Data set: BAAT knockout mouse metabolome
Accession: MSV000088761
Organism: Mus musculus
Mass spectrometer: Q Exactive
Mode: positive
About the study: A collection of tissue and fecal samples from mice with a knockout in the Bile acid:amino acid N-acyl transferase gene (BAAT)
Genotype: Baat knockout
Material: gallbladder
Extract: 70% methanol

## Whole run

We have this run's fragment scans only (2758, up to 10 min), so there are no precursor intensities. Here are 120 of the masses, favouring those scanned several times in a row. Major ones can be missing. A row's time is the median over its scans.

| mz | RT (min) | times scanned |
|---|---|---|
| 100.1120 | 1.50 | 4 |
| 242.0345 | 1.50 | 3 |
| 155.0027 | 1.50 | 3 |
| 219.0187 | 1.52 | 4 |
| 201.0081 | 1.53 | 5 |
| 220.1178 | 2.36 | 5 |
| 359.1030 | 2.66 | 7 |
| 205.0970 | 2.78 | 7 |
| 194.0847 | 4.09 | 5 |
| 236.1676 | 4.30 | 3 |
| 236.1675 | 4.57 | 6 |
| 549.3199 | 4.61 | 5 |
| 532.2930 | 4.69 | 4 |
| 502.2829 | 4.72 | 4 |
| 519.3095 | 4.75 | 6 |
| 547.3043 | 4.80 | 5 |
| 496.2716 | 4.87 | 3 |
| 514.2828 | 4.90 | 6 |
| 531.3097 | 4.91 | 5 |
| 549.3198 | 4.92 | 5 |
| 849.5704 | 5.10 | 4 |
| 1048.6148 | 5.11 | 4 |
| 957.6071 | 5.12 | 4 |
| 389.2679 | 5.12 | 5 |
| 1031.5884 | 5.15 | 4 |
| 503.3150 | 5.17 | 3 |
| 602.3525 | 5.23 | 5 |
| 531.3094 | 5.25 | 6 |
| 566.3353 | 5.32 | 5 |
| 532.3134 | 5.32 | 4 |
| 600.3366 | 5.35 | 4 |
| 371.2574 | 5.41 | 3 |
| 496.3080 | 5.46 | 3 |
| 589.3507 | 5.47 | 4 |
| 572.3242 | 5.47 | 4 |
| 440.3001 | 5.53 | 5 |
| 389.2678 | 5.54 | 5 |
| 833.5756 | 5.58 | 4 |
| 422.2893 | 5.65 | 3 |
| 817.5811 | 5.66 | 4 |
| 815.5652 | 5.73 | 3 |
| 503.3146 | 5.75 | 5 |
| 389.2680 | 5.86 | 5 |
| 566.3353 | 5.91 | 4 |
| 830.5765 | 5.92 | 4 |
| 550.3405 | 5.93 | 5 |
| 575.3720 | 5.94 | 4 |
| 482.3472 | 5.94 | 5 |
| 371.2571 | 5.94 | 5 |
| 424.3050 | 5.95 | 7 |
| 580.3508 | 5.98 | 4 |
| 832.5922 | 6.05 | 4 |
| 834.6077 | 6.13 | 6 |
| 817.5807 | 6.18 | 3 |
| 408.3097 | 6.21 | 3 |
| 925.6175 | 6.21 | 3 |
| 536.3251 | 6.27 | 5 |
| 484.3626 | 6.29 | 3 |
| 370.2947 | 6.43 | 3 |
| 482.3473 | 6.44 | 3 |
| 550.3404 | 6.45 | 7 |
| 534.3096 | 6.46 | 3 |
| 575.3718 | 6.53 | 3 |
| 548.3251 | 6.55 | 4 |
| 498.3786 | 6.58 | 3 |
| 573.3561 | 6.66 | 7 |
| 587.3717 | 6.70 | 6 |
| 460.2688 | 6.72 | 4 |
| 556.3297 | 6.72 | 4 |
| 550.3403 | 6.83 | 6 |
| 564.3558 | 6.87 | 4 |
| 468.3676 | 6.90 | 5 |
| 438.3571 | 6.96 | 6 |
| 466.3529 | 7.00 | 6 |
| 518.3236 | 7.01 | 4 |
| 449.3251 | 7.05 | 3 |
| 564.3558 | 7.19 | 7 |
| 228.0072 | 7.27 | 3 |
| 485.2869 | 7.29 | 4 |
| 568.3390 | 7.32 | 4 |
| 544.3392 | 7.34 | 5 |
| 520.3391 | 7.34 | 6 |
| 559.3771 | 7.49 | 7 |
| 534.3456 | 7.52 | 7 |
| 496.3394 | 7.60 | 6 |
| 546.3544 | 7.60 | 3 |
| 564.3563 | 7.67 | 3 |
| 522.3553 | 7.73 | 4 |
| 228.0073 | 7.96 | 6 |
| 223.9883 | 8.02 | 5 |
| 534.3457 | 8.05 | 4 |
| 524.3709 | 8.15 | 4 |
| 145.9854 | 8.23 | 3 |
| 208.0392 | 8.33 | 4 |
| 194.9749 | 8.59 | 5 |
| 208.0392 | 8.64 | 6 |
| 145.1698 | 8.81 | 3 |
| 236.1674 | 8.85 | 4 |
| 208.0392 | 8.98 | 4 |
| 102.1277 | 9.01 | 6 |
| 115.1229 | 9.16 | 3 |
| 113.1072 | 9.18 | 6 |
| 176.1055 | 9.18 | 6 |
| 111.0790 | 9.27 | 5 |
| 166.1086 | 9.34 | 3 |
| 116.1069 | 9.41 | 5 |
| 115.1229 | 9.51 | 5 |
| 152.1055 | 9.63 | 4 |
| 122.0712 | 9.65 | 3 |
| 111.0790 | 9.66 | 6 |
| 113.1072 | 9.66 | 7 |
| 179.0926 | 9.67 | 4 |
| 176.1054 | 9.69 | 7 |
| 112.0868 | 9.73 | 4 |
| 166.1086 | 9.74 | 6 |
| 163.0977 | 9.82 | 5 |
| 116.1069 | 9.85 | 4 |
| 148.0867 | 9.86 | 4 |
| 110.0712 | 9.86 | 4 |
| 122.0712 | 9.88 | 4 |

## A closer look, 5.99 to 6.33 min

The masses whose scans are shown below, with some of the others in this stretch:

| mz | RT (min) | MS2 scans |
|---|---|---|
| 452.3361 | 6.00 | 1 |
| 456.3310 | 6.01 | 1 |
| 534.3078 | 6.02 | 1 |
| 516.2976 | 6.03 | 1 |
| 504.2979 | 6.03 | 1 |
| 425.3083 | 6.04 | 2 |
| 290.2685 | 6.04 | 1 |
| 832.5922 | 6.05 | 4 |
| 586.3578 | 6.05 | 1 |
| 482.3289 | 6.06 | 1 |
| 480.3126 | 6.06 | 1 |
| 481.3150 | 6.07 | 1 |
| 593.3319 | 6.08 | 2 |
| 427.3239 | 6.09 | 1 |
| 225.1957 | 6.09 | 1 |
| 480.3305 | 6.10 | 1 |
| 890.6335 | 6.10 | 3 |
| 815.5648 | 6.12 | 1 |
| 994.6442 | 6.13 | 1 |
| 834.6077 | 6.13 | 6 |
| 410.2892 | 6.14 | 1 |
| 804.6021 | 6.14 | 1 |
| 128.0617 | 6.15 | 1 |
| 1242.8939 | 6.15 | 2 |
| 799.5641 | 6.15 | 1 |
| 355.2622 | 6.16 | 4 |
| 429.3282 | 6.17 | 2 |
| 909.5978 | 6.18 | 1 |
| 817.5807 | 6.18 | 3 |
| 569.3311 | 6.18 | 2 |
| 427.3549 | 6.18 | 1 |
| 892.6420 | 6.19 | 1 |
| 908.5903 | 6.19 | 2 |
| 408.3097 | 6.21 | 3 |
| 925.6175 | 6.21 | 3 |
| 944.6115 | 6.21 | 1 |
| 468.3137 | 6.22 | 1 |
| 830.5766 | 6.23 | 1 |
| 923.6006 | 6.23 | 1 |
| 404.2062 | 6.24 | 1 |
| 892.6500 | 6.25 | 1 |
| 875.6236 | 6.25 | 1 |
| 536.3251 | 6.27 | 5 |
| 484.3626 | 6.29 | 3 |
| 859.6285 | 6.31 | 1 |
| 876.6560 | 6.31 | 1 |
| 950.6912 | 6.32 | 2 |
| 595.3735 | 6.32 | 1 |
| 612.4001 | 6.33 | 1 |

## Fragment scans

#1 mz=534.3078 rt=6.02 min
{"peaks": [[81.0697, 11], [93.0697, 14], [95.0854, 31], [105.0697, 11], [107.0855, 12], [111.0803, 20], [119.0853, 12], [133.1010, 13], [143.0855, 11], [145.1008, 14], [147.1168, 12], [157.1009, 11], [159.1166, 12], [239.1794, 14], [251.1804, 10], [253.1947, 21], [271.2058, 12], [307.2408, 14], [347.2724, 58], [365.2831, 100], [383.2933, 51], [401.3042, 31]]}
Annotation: Fragments with one fitting formula: 157.1009 C12H13+, 147.1168 C11H15+, 143.0855 C11H11+, 119.0853 C9H11+, 111.0803 C7H11O+, 107.0855 C8H11+, 105.0697 C8H9+, 95.0854 C7H11+, 93.0697 C7H9+, 81.0697 C6H9+. Formula candidates: C29H44NO8+, score 0.22.

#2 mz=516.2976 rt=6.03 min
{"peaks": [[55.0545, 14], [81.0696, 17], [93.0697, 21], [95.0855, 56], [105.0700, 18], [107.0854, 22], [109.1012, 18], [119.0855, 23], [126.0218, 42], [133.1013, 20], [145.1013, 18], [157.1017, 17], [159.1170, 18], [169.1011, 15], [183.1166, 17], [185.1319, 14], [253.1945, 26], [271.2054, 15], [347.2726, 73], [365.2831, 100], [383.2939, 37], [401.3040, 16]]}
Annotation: The ion is C26H46NO7S+. Estimated probability 0.97. Likely class: Steroids and steroid derivatives.
Annotated peaks:
- 55.0545 C4H7+
- 81.0696 C6H9+
- 93.0697 C7H9+
- 95.0855 C7H11+
- 105.0700 C8H9+
- 107.0854 C8H11+
- 109.1012 C8H13+
- 119.0855 C9H11+
- 126.0218 C2H8NO3S+
- 157.1017 C12H13+
- 169.1011 C13H13+
- 183.1166 C14H15+
- 185.1319 C14H17+
- 253.1945 C19H25+
- 271.2054 C19H27O+

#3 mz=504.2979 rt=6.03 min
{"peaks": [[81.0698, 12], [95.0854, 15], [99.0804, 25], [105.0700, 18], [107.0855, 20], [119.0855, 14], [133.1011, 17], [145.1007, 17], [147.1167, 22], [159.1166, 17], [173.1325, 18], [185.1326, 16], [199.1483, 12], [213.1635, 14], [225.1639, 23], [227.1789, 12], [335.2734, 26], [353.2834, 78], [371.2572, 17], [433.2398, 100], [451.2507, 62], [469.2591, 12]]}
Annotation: Mass differences fit H2O + NH3 to 469.2591. Fragments with one fitting formula: 173.1325 C13H17+, 147.1167 C11H15+, 119.0855 C9H11+, 107.0855 C8H11+, 105.0700 C8H9+, 99.0804 C6H11O+, 95.0854 C7H11+, 81.0698 C6H9+.

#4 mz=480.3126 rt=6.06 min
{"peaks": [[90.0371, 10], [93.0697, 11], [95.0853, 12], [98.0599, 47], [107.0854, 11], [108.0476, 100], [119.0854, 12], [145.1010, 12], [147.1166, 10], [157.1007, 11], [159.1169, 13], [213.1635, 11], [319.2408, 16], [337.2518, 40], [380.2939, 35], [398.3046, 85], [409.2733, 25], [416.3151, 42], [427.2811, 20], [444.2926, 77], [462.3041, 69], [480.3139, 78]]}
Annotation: Tentative composition C27H46NO4S+. Estimated probability 0.69. Likely class: Steroids and steroid derivatives.
Annotated peaks:
- 90.0371 C3H8NS+
- 93.0697 C7H9+
- 95.0853 C7H11+
- 98.0599 C5H8NO+
- 107.0854 C8H11+
- 108.0476 C3H10NOS+
- 119.0854 C9H11+
- 147.1166 C11H15+
- 157.1007 C12H13+
- 213.1635 C16H21+
- 319.2408 C24H31+
- 337.2518 C24H33O+
- 380.2939 C26H38NO+
- 398.3046 C26H40NO2+
- 416.3151 C26H42NO3+ (loss of CH4OS)
- 444.2926 C27H42NO2S+ (loss of 2 H2O)
- 462.3041 C27H44NO3S+ (loss of H2O)
- 480.3139 precursor
Ranked candidates:
- CC(CCC(=O)NCCS(C)=O)C1CCC2C3C=CC4CC(O)CCC4(C)C3CC(O)C12C as [M+H]+ (in silico): 11%
- CC(CCC(=O)NCCS(C)=O)C1CCC2C3C(O)CC4CC(O)CCC4(C)C3CC(O)C12C as [M+H-H2O]+: 5%
- CC(CCC(=O)NCCS(C)=O)C1CCC2C3C(O)CC4CC(=O)CCC4(C)C3CCC12C as [M+H]+ (in silico): 4%
- something else: 80%

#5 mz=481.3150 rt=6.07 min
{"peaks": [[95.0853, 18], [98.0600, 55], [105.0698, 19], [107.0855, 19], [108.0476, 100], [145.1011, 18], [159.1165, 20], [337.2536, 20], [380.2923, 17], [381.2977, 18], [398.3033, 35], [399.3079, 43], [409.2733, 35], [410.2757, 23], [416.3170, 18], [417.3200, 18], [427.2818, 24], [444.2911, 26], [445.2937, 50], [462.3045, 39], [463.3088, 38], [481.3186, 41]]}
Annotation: Tentative composition C27H46NO4S+. Estimated probability 0.87. Likely class: Steroids and steroid derivatives. What was isolated is the M+1 isotope of that ion.

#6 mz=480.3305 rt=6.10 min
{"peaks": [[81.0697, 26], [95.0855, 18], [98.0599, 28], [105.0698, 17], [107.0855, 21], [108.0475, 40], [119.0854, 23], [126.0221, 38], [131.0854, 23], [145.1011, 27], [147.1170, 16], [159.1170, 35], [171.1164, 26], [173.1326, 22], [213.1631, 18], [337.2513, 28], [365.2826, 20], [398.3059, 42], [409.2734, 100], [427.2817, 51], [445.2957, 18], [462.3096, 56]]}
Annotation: The ion is C27H46NO6+. Estimated probability 0.96. Likely class: Steroids and steroid derivatives.
Annotated peaks:
- 81.0697 C6H9+
- 95.0855 C7H11+
- 105.0698 C8H9+
- 107.0855 C8H11+
- 119.0854 C9H11+
- 131.0854 C10H11+
- 147.1170 C11H15+
- 171.1164 C13H15+
- 173.1326 C13H17+
- 213.1631 C16H21+
- 337.2513 C24H33O+
- 365.2826 C26H37O+
- 398.3059 C26H40NO2+
- 409.2734 C27H37O3+
- 427.2817 C27H39O4+ (loss of 2 H2O + NH3)
- 445.2957 C27H41O5+ (loss of H2O + NH3)

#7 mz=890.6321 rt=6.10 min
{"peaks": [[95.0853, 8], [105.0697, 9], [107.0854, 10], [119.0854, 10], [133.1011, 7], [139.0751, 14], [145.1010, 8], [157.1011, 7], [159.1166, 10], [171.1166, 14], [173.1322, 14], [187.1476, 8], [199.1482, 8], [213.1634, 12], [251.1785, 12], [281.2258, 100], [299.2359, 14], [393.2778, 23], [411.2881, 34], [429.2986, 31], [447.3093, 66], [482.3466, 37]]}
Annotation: Fragments with one fitting formula: 173.1322 C13H17+, 171.1166 C13H15+, 157.1011 C12H13+, 119.0854 C9H11+, 107.0854 C8H11+, 105.0697 C8H9+, 95.0853 C7H11+.

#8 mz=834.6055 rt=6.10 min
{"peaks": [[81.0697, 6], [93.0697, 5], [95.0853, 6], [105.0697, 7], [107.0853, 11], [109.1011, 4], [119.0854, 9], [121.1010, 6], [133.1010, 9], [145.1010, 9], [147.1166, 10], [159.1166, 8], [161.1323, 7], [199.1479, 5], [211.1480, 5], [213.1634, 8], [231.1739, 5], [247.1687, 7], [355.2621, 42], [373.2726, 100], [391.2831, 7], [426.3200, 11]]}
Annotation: Tentatively cholic acid, CC(CCC(=O)O)C1CCC2C3C(O)CC4CC(O)CCC4(C)C3CC(O)C12C (C24H40O5, [2M+NH4]+). Estimated probability 0.52. Likely class: Steroids and steroid derivatives. This ion alone may not settle the call.
Annotated peaks:
- 81.0697 C6H9+
- 93.0697 C7H9+
- 95.0853 C7H11+
- 105.0697 C8H9+
- 107.0853 C8H11+
- 109.1011 C8H13+
- 119.0854 C9H11+
- 147.1166 C11H15+
- 161.1323 C12H17+
- 199.1479 C15H19+
- 211.1480 C16H19+
- 213.1634 C16H21+
- 231.1739 C16H23O+
- 247.1687 C16H23O2+
- 355.2621 C24H35O2+
- 373.2726 C24H37O3+
- 391.2831 C24H39O4+
- 426.3200 C24H44NO5+

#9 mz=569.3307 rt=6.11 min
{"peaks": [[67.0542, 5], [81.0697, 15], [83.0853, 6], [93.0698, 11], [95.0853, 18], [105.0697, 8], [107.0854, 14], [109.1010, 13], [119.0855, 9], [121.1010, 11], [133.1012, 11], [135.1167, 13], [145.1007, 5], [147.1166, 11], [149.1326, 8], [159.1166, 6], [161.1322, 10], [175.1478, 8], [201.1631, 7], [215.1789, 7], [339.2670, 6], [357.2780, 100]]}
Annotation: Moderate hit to 23-carboxy-7-hydroxy-24-norcholan-3-yl b-D-glucopyranosiduronic acid, CC(CCC(=O)O)C1CCC2C3C(O)CC4CC(OC5OC(C(=O)O)C(O)C(O)C5O)CCC4(C)C3CCC12C; C30H48O10 as [M+H]+. The formula is firmer than the structure. Ambiguous: CC(CCC(=O)O)C1CCC2C3CCC4CC(OC5OC(C(=O)O)C(O)C(O)C5O)CCC4(C)C3CC(O)C12C fits too. Class: Lipids and lipid-like molecules > Steroids and steroid derivatives.
Annotated peaks:
- 107.0854 C8H11+
- 109.1010 C8H13+
- 135.1167 C10H15+
- 147.1166 C11H15+
- 149.1326 C11H17+
- 161.1322 C12H17+
- 175.1478 C13H19+
- 201.1631 C15H21+
- 215.1789 C16H23+
- 339.2670 C24H35O+
- 357.2780 C24H37O2+

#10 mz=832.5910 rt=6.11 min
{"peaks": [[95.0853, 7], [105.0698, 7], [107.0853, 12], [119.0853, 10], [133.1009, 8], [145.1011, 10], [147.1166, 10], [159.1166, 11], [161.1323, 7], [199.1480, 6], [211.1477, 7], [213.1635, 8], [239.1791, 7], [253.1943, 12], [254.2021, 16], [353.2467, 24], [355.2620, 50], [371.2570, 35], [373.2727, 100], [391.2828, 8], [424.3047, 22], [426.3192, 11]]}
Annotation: Tentative composition C48H82NO10+. Estimated probability 0.82. Likely class: Steroids and steroid derivatives.
Annotated peaks:
- 95.0853 C7H11+
- 105.0698 C8H9+
- 107.0853 C8H11+
- 119.0853 C9H11+
- 147.1166 C11H15+
- 161.1323 C12H17+
- 199.1480 C15H19+
- 211.1477 C16H19+
- 213.1635 C16H21+
- 239.1791 C18H23+
- 253.1943 C19H25+
- 254.2021 C19H26+•
- 353.2467 C24H33O2+
- 355.2620 C24H35O2+
- 371.2570 C24H35O3+
- 373.2727 C24H37O3+
- 391.2828 C24H39O4+
- 424.3047 C24H42NO5+
- 426.3192 C24H44NO5+

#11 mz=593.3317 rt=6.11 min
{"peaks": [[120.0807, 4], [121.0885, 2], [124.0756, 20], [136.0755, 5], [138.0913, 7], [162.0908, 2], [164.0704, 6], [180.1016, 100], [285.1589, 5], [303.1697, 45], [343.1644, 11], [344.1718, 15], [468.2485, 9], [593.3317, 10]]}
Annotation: [M+H]+ of C33H44N4O6, probably Urobilinogen, CCC1=C(C)C(Cc2[nH]c(Cc3[nH]c(CC4NC(=O)C(C)=C4CC)c(C)c3CCC(=O)O)c(CCC(=O)O)c2C)NC1=O. Estimated probability 0.71. Likely class: Tetrapyrroles and derivatives.
Annotated peaks:
- 124.0756 C7H10NO+
- 136.0755 C8H10NO+
- 138.0913 C8H12NO+
- 164.0704 C9H10NO2+
- 180.1016 C10H14NO2+
- 285.1589 C17H21N2O2+
- 303.1697 C17H23N2O3+
- 343.1644 C19H23N2O4+
- 344.1718 C19H24N2O4+•
- 468.2485 C26H34N3O5+
- 593.3317 precursor
Ranked candidates for C33H44N4O6 [M+H]+:
- Urobilinogen, CCC1=C(C)C(Cc2[nH]c(Cc3[nH]c(CC4NC(=O)C(C)=C4CC)c(C)c3CCC(=O)O)c(CCC(=O)O)c2C)NC1=O: 71%
- CCC1=C(C)C(Cc2[nH]c(Cc3[nH]c(CC4NC(=O)C(CC)=C4C)c(C)c3CCC(=O)O)c(CCC(=O)O)c2C)NC1=O: 6%
- something else: 23%

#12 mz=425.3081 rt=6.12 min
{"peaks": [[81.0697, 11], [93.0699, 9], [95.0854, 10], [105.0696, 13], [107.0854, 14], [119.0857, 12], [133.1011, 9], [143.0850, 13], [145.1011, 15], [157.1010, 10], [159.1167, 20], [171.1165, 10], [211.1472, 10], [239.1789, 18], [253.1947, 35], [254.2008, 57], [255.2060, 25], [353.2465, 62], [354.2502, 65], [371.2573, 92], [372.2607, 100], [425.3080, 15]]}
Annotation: The ion is C24H42NO5+. What was isolated is the M+1 isotope of that ion.

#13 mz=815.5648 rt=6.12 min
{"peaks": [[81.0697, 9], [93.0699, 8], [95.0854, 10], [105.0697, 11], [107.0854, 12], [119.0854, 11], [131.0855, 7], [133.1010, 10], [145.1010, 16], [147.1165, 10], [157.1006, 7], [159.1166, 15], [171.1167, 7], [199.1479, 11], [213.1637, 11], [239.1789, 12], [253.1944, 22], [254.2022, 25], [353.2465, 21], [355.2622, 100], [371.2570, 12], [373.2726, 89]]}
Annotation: Tentative composition C48H79O10+. This ion alone may not settle the call. Estimated probability 0.81.
Annotated peaks:
- 81.0697 C6H9+
- 93.0699 C7H9+
- 95.0854 C7H11+
- 105.0697 C8H9+
- 107.0854 C8H11+
- 119.0854 C9H11+
- 131.0855 C10H11+
- 147.1165 C11H15+
- 157.1006 C12H13+
- 171.1167 C13H15+
- 199.1479 C15H19+
- 213.1637 C16H21+
- 239.1789 C18H23+
- 253.1944 C19H25+
- 254.2022 C19H26+•
- 353.2465 C24H33O2+
- 355.2622 C24H35O2+
- 371.2570 C24H35O3+
- 373.2726 C24H37O3+

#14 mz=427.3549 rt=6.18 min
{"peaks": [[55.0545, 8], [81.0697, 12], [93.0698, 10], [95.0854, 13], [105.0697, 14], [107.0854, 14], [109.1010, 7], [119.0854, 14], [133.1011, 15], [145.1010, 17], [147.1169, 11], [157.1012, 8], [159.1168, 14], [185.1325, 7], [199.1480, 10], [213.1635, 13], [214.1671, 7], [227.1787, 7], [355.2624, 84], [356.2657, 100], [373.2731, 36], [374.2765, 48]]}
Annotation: Fragments with one fitting formula: 157.1012 C12H13+, 147.1169 C11H15+, 119.0854 C9H11+, 109.1010 C8H13+, 107.0854 C8H11+, 105.0697 C8H9+, 95.0854 C7H11+, 93.0698 C7H9+, 81.0697 C6H9+, 55.0545 C4H7+.

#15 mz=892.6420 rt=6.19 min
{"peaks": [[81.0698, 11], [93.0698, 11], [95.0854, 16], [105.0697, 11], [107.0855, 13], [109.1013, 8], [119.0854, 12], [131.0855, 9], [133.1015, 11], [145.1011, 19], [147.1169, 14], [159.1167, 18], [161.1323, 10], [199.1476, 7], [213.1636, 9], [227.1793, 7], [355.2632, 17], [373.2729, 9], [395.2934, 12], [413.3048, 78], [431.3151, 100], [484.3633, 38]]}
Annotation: Fragments with one fitting formula: 161.1323 C12H17+, 147.1169 C11H15+, 131.0855 C10H11+, 119.0854 C9H11+, 109.1013 C8H13+, 107.0855 C8H11+, 105.0697 C8H9+, 95.0854 C7H11+, 93.0698 C7H9+, 81.0698 C6H9+.

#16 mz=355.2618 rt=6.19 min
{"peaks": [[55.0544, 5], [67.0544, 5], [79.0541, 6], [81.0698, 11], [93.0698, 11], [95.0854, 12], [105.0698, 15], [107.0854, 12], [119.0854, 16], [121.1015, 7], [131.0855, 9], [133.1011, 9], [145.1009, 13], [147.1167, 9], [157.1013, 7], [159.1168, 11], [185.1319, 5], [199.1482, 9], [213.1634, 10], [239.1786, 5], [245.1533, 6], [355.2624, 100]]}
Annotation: The ion is C24H35O2+. Estimated probability 1.00. Likely class: Steroids and steroid derivatives. Possibly formed in the source.
Annotated peaks:
- 55.0544 C4H7+
- 67.0544 C5H7+
- 79.0541 C6H7+
- 81.0698 C6H9+
- 93.0698 C7H9+
- 95.0854 C7H11+
- 105.0698 C8H9+
- 107.0854 C8H11+
- 119.0854 C9H11+
- 131.0855 C10H11+
- 147.1167 C11H15+
- 157.1013 C12H13+
- 185.1319 C14H17+
- 199.1482 C15H19+
- 213.1634 C16H21+
- 239.1786 C18H23+
- 245.1533 C16H21O2+
- 355.2624 precursor

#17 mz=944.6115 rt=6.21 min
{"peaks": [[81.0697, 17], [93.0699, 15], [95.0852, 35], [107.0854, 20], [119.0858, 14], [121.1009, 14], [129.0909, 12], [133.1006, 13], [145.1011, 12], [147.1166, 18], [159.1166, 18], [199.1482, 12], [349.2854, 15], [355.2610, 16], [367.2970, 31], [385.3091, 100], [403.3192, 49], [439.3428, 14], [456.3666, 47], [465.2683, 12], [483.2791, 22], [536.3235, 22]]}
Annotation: Fragments with one fitting formula: 147.1166 C11H15+, 129.0909 C7H13O2+, 119.0858 C9H11+, 107.0854 C8H11+, 95.0852 C7H11+, 93.0699 C7H9+, 81.0697 C6H9+.

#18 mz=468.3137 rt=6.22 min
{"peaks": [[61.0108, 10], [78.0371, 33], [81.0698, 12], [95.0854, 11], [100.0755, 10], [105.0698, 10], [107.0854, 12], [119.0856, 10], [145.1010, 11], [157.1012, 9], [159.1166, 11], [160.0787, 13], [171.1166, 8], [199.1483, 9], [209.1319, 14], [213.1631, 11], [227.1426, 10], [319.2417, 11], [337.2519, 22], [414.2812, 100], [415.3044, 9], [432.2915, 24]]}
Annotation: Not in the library, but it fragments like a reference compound (CC(CCC(=O)OCCN)C1CCC2C3C(O)CC4CC(O)CCC4(C)C3CC(O)C12C) offset by +15.9772 = +S -O. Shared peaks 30, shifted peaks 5. Ion C26H46NO4S+, neutral C26H45NO4S. The link is tentative.
Annotated peaks:
- 78.0371 C2H8NS+
- 95.0854 C7H11+
- 105.0698 C8H9+
- 107.0854 C8H11+
- 119.0856 C9H11+
- 157.1012 C12H13+
- 160.0787 C7H14NOS+
- 171.1166 C13H15+
- 199.1483 C15H19+
- 209.1319 C16H17+
- 213.1631 C16H21+
- 227.1426 C16H19O+
- 319.2417 C24H31+
- 337.2519 C24H33O+
- 414.2812 C26H40NOS+ (loss of 3 H2O)
- 432.2915 C26H42NO2S+ (loss of 2 H2O)

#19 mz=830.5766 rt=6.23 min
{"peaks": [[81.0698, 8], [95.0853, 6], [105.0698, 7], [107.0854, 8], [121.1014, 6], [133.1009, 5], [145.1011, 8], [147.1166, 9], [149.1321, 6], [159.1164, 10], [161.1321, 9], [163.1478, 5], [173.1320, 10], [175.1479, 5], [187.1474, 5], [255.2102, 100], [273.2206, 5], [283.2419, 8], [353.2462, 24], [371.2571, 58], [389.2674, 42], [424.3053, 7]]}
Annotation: Likely 3-Dehydrocholic acid, CC(CCC(=O)O)C1CCC2C3C(O)CC4CC(=O)CCC4(C)C3CC(O)C12C or a close isomer (C24H38O5, [2M+NH4]+). This ion alone may not settle the call. Estimated probability 0.77.
Annotated peaks:
- 81.0698 C6H9+
- 95.0853 C7H11+
- 105.0698 C8H9+
- 107.0854 C8H11+
- 147.1166 C11H15+
- 149.1321 C11H17+
- 161.1321 C12H17+
- 163.1478 C12H19+
- 173.1320 C13H17+
- 175.1479 C13H19+
- 187.1474 C14H19+
- 255.2102 C19H27+
- 273.2206 C19H29O+
- 283.2419 C21H31+
- 353.2462 C24H33O2+
- 371.2571 C24H35O3+
- 389.2674 C24H37O4+
- 424.3053 C24H42NO5+

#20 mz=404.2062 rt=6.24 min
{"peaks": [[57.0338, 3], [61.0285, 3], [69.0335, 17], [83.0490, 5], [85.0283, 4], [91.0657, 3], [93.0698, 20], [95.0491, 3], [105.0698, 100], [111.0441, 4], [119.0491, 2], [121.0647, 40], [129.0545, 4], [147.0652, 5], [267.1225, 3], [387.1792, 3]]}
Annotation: Likely formula C22H26O6 ([M+NH4]+, ion C22H30NO6+). Estimated probability 0.97.
Annotated peaks:
- 69.0335 C4H5O+
- 83.0490 C5H7O+
- 85.0283 C4H5O2+
- 93.0698 C7H9+
- 105.0698 C8H9+
- 121.0647 C8H9O+
- 129.0545 C6H9O3+
- 147.0652 C6H11O4+
Ranked candidates for C22H26O6 [M+NH4]+:
- Cc1ccc(C2OC3COC(c4ccc(C)cc4)OC3C(C(O)CO)O2)cc1: 47%
- Cc1ccc(C2OCC(C(O)C(O)C3COC(c4ccc(C)cc4)O3)O2)cc1: 9%
- Cc1ccccc1C1OC2COC(c3ccccc3C)OC2C(C(O)CO)O1: 4%
- Cc1ccc(C2OCC(C3OC(c4ccc(C)cc4)OC3C(O)CO)O2)cc1: 3%
- something else: 37%

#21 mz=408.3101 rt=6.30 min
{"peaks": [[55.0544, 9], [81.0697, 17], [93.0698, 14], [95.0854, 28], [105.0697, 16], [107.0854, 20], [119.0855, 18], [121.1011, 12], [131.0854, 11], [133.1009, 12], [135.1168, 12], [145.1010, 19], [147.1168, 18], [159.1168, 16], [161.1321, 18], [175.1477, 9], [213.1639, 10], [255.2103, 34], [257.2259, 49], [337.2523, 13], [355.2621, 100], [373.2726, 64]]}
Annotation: Likely formula C24H38O4 ([M+NH4]+, ion C24H42NO4+). Estimated probability 0.91. Likely class: Steroids and steroid derivatives.
Annotated peaks:
- 55.0544 C4H7+
- 81.0697 C6H9+
- 93.0698 C7H9+
- 95.0854 C7H11+
- 105.0697 C8H9+
- 107.0854 C8H11+
- 119.0855 C9H11+
- 131.0854 C10H11+
- 135.1168 C10H15+
- 147.1168 C11H15+
- 161.1321 C12H17+
- 175.1477 C13H19+
- 213.1639 C16H21+
- 257.2259 C19H29+
- 337.2523 C24H33O+
- 355.2621 C24H35O2+ (loss of 2 H2O + NH3)
- 373.2726 C24H37O3+ (loss of H2O + NH3)
Ranked candidates for C24H38O4 [M+NH4]+:
- 3alpha,7beta-Dihydroxy-5beta-chol-22-en-24-oic Acid, CC(C=CC(=O)O)C1CCC2C3C(O)CC4CC(O)CCC4(C)C3CCC12C: 5%
- CC(=O)OC(C)C(=O)C1CCC2C3CCC4CC(O)CCC4(C)C3CCC12C: 3%
- CC(C(=O)CC(=O)O)C1CCC2C3CCC4CC(O)CCC4(C)C3CCC12C (in silico): 3%
- something else: 89%

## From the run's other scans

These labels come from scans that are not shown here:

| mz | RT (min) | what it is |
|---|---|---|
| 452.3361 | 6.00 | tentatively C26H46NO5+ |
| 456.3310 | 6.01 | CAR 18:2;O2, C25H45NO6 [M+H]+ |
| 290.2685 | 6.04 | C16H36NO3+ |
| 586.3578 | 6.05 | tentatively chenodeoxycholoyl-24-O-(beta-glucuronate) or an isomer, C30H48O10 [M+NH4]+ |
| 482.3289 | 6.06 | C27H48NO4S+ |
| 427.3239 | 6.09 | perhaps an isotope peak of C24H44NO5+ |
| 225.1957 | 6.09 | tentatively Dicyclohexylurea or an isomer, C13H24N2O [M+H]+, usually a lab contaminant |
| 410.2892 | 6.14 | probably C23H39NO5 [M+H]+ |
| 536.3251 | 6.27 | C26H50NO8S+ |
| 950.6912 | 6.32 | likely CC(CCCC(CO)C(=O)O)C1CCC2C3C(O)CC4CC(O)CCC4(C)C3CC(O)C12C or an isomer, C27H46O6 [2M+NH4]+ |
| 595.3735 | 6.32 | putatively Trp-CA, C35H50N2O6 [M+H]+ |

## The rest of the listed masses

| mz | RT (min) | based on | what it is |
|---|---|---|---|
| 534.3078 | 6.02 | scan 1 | unassigned |
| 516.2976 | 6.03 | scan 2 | C26H46NO7S+ |
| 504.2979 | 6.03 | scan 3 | unassigned |
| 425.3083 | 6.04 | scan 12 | perhaps an isotope peak of C24H42NO5+ |
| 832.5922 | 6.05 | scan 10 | tentatively C48H82NO10+ |
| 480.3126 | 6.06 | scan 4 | tentatively C27H46NO4S+ |
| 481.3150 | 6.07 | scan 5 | perhaps an isotope peak of C27H46NO4S+ |
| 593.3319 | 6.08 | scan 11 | likely Urobilinogen, C33H44N4O6 [M+H]+ |
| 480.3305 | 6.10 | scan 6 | C27H46NO6+ |
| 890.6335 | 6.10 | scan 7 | unassigned |
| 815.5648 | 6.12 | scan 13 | tentatively C48H79O10+ |
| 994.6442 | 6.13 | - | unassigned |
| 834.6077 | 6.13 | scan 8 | tentatively cholic acid, C24H40O5 [2M+NH4]+ |
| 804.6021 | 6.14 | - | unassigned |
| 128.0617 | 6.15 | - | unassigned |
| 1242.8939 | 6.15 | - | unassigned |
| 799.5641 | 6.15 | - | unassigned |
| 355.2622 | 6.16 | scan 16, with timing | probably [M+H-2H2O]+ of the molecule that gives 408.3097 (C24H38O4) |
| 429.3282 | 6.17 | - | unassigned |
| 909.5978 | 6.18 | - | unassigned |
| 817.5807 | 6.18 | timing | probably [2M+H]+ of the molecule that gives 834.6077 (tentatively cholic acid) |
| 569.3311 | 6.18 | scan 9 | tentatively 23-carboxy-7-hydroxy-24-norcholan-3-yl b-D-glucopyranosiduronic acid or an isomer, C30H48O10 [M+H]+ |
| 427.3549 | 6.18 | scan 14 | unassigned |
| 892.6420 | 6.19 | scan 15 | unassigned |
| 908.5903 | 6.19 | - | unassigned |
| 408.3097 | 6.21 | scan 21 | probably C24H38O4 [M+NH4]+ |
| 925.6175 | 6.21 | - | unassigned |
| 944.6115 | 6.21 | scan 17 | unassigned |
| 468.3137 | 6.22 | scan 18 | C26H46NO4S+ |
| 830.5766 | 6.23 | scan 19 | likely 3-Dehydrocholic acid or an isomer, C24H38O5 [2M+NH4]+ |
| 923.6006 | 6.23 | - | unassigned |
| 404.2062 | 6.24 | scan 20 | probably C22H26O6 [M+NH4]+ |
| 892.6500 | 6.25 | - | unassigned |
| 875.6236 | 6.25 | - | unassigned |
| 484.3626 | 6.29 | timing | probably [M+NH4]+ of the molecule that gives 950.6912 (C27H46O6) |
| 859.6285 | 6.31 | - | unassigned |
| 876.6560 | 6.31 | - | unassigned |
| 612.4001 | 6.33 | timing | probably [M+NH4]+ of the molecule that gives 595.3735 (putatively Trp-CA) |

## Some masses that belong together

- At 6.13 min, 2 masses probably come from one molecule, tentatively cholic acid (C24H40O5): 834.6077 [2M+NH4]+ and 817.5807 [2M+H]+.
- At 6.21 min, 2 masses probably come from one molecule, C24H38O4: 408.3097 [M+NH4]+ and 355.2622 [M+H-2H2O]+.
- At 6.32 min, 2 masses probably come from one molecule, likely CC(CCCC(CO)C(=O)O)C1CCC2C3C(O)CC4CC(O)CCC4(C)C3CC(O)C12C or an isomer (C27H46O6): 950.6912 [2M+NH4]+ and 484.3626 [M+NH4]+.
- At 6.32 min, 2 masses probably come from one molecule, putatively Trp-CA (C35H50N2O6): 595.3735 [M+H]+ and 612.4001 [M+NH4]+.